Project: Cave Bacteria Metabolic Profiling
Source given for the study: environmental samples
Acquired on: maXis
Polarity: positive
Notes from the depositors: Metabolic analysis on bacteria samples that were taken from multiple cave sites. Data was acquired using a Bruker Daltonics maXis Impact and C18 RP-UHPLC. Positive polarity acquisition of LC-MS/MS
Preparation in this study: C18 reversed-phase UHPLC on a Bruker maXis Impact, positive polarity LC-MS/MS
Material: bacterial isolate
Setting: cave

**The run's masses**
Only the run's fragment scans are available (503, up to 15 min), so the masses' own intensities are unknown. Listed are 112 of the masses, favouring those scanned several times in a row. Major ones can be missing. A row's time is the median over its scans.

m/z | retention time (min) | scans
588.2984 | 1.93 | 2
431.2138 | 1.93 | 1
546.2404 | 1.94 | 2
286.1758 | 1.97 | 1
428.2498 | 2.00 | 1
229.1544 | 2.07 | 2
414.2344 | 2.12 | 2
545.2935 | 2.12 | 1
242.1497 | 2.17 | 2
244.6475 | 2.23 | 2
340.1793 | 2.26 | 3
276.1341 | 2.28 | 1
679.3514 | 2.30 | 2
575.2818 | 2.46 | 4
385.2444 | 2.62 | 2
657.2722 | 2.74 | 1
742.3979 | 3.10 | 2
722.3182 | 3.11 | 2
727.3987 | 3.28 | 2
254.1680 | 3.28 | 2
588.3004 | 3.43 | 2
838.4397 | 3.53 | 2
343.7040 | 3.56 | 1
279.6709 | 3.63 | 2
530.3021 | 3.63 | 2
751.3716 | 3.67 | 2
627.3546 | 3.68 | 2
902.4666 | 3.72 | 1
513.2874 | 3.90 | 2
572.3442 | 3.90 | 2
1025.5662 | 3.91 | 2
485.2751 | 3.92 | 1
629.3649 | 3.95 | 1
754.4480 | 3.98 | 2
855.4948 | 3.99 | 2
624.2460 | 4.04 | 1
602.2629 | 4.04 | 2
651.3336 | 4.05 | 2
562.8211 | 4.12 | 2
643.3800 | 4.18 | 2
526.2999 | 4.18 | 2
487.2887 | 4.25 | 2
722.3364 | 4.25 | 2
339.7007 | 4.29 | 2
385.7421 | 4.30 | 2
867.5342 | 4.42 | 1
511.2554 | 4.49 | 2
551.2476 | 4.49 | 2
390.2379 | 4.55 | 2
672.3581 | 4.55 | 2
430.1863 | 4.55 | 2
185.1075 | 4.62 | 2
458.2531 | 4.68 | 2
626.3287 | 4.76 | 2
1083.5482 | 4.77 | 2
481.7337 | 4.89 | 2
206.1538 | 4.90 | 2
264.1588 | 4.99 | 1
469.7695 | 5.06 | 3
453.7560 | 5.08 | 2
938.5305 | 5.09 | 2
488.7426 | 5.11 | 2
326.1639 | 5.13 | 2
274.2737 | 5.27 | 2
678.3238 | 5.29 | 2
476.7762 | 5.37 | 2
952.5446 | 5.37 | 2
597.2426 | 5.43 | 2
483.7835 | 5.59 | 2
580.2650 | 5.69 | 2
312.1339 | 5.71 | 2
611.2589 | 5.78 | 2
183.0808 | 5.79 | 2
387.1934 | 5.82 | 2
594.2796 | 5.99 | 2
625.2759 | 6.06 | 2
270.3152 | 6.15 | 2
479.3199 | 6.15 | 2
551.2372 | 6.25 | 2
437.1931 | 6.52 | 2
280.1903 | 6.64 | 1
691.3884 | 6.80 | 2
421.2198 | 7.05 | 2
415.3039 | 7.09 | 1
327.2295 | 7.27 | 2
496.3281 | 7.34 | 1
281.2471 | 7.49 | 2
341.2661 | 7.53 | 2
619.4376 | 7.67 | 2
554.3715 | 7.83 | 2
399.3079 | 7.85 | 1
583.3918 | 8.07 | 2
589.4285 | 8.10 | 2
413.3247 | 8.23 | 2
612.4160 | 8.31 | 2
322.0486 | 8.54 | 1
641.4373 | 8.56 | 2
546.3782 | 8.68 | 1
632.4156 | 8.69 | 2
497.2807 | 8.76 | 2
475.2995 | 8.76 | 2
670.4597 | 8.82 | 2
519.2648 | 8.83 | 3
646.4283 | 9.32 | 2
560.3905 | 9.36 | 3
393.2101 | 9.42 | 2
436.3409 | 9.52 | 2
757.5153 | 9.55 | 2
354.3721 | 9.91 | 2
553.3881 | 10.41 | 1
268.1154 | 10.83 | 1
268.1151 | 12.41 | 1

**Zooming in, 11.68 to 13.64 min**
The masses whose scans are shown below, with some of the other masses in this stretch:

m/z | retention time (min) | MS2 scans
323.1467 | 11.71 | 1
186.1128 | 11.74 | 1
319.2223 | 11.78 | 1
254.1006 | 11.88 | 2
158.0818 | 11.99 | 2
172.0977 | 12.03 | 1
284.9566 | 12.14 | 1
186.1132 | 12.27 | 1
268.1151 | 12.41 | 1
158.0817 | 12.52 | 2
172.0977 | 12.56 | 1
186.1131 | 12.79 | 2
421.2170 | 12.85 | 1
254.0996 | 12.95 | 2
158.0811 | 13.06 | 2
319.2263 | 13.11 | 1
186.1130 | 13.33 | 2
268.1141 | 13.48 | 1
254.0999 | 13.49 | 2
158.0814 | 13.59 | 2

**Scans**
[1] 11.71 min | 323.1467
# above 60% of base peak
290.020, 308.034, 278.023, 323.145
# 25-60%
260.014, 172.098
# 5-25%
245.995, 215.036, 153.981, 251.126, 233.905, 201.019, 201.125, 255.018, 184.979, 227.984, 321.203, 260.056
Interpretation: No formula scored well. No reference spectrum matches.

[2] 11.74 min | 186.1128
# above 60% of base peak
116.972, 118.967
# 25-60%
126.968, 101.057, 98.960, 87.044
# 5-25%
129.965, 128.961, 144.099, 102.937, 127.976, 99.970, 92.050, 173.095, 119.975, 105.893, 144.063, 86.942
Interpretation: Best ion formula, uncertain: C9H16NO3+. This spectrum alone may not be enough to confirm it. Some main peaks are unassigned, so the spectrum may be mixed.

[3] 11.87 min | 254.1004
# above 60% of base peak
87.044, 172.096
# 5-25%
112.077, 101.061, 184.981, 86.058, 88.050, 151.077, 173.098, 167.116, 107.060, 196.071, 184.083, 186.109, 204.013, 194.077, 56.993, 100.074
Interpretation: [M+Na]+ of C10H17NO5; best candidate, uncertain: 2-[acetyl(2-acetyloxyethyl)amino]ethyl acetate, CC(=O)OCCN(CCOC(C)=O)C(C)=O. (p = 0.60).
Assigned peaks:
56.993 H2NaO2+ (loss of C10H15NO3)
87.044 C4H7O2+ (loss of C6H10NNaO3)
101.061 C5H9O2+ (loss of C5H8NNaO3)
112.077 C6H10NO+ (loss of C4H7NaO4)
151.077 C9H11O2+
194.077 C8H13NNaO3+ (loss of C2H4O2)
Chance of each structure for C10H17NO5 [M+Na]+:
0.60 2-[acetyl(2-acetyloxyethyl)amino]ethyl acetate, CC(=O)OCCN(CCOC(C)=O)C(C)=O
0.40 none of these

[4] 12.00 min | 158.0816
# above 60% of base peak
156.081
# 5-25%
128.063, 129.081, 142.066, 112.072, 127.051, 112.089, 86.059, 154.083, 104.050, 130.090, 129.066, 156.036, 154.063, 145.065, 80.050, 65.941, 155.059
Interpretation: Best ion formula, uncertain: C7H12NO3+. This scan alone may not settle the call. Some main peaks are unassigned, so the spectrum may be mixed.

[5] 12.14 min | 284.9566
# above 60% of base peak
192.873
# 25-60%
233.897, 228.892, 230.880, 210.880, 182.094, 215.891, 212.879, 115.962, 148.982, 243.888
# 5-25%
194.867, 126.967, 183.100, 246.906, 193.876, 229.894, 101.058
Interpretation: Mass differences fit C4H8 to 228.892. No formula scored well. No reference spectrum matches.

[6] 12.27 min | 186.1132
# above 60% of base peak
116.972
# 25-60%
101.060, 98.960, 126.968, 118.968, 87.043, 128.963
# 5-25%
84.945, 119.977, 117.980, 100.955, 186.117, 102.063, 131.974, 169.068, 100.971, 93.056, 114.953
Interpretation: Best ion formula, uncertain: C9H16NO3+. This spectrum alone may not be enough to confirm it. Some main peaks are unassigned, so the spectrum may be mixed.

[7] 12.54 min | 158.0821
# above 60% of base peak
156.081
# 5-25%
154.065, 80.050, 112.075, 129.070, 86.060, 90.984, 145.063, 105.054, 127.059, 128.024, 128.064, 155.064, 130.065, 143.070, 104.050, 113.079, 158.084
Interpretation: Best ion formula, uncertain: C7H12NO3+. This scan alone may not settle the call. Some main peaks are unassigned, so the spectrum may be mixed.

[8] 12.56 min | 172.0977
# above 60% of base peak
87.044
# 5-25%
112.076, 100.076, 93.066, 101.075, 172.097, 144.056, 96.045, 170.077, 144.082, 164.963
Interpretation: Best ion formula, uncertain: C8H14NO3+. (p = 0.67).
Assigned peaks:
87.044 C4H7O2+ (loss of C4H7NO)
96.045 C5H6NO+ (loss of C3H8O2)
100.076 C5H10NO+ (loss of C3H4O2)
112.076 C6H10NO+ (loss of C2H4O2)
172.097 precursor

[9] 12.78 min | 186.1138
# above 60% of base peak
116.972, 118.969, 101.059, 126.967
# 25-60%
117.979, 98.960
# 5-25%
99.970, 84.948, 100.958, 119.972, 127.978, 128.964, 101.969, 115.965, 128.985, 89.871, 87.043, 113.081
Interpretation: Best ion formula, uncertain: C9H16NO3+. This spectrum alone may not be enough to confirm it. Some main peaks are unassigned, so the spectrum may be mixed.

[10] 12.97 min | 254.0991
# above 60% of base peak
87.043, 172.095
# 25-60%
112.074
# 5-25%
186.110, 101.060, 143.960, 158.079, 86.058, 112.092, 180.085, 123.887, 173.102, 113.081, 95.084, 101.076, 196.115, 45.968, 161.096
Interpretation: [M+Na]+ of C10H17NO5; best candidate, uncertain: 2-[acetyl(2-acetyloxyethyl)amino]ethyl acetate, CC(=O)OCCN(CCOC(C)=O)C(C)=O. This scan alone may not settle the call. (p = 0.59).
Assigned peaks:
86.058 C4H8NO+ (loss of C6H9NaO4)
87.043 C4H7O2+ (loss of C6H10NNaO3)
101.060 C5H9O2+ (loss of C5H8NNaO3)
158.079 C5H13NNaO3+ (loss of C5H4O2)
180.085 C6H14NO5+ (loss of C4H3Na)
Chance of each structure for C10H17NO5 [M+Na]+:
0.59 2-[acetyl(2-acetyloxyethyl)amino]ethyl acetate, CC(=O)OCCN(CCOC(C)=O)C(C)=O
0.41 none of these

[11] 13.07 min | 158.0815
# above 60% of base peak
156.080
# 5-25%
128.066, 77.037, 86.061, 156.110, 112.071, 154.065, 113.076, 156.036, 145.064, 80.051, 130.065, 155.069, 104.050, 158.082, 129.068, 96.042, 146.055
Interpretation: Best ion formula, uncertain: C7H12NO3+. This scan alone may not settle the call. Some main peaks are unassigned, so the spectrum may be mixed.

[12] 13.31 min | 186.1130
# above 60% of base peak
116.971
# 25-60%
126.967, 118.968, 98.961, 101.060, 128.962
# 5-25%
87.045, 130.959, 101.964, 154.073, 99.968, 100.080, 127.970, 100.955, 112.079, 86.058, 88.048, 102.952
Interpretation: Best ion formula, uncertain: C9H16NO3+. This spectrum alone may not be enough to confirm it. Some main peaks are unassigned, so the spectrum may be mixed.

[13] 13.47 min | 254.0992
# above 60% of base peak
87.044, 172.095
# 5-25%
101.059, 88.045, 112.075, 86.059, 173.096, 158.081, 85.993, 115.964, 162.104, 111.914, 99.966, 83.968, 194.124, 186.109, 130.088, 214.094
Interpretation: [M+Na]+ of C10H17NO5; best candidate, uncertain: 2-[acetyl(2-acetyloxyethyl)amino]ethyl acetate, CC(=O)OCCN(CCOC(C)=O)C(C)=O. (p = 0.59).
Assigned peaks:
86.059 C4H8NO+ (loss of C6H9NaO4)
87.044 C4H7O2+ (loss of C6H10NNaO3)
101.059 C5H9O2+ (loss of C5H8NNaO3)
130.088 C6H12NO2+ (loss of C4H5NaO3)
158.081 C7H12NO3+ (loss of C3H5NaO2)
172.095 C6H15NNaO3+ (loss of C4H2O2)
Chance of each structure for C10H17NO5 [M+Na]+:
0.59 2-[acetyl(2-acetyloxyethyl)amino]ethyl acetate, CC(=O)OCCN(CCOC(C)=O)C(C)=O
0.41 none of these

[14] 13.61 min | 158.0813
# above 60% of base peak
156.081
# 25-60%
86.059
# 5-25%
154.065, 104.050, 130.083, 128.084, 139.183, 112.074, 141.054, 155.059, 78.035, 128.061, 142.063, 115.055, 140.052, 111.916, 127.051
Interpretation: Best ion formula, uncertain: C7H12NO3+. This scan alone may not settle the call. Some main peaks are unassigned, so the spectrum may be mixed.

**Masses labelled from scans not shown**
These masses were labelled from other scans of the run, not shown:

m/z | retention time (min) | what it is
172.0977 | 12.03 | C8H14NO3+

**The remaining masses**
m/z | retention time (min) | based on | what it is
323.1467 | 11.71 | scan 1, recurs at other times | unassigned (perhaps background, or a peak's tail)
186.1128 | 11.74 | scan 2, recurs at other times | tentatively C9H16NO3+ (the spectrum may be mixed) (perhaps background, or a peak's tail)
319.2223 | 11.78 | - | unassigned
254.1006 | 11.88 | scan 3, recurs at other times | tentatively 2-[acetyl(2-acetyloxyethyl)amino]ethyl acetate, C10H17NO5 [M+Na]+, usually a lab contaminant (perhaps background, or a peak's tail)
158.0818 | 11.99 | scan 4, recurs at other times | tentatively C7H12NO3+ (the spectrum may be mixed) (perhaps background, or a peak's tail)
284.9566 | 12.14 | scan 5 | unassigned
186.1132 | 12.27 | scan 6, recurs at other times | tentatively C9H16NO3+ (the spectrum may be mixed) (perhaps background, or a peak's tail)
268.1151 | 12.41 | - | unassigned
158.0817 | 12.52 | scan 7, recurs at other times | tentatively C7H12NO3+ (the spectrum may be mixed) (perhaps background, or a peak's tail)
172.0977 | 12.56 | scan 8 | tentatively C8H14NO3+
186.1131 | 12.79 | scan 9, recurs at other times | tentatively C9H16NO3+ (the spectrum may be mixed) (perhaps background, or a peak's tail)
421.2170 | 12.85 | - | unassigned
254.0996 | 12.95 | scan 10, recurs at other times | tentatively 2-[acetyl(2-acetyloxyethyl)amino]ethyl acetate, C10H17NO5 [M+Na]+, usually a lab contaminant (perhaps background, or a peak's tail)
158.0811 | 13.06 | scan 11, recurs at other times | tentatively C7H12NO3+ (the spectrum may be mixed) (perhaps background, or a peak's tail)
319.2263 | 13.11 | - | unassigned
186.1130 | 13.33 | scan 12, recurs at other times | tentatively C9H16NO3+ (the spectrum may be mixed) (perhaps background, or a peak's tail)
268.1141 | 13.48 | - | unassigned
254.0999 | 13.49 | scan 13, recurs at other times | tentatively 2-[acetyl(2-acetyloxyethyl)amino]ethyl acetate, C10H17NO5 [M+Na]+, usually a lab contaminant (perhaps background, or a peak's tail)
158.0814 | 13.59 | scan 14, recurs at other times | tentatively C7H12NO3+ (the spectrum may be mixed) (perhaps background, or a peak's tail)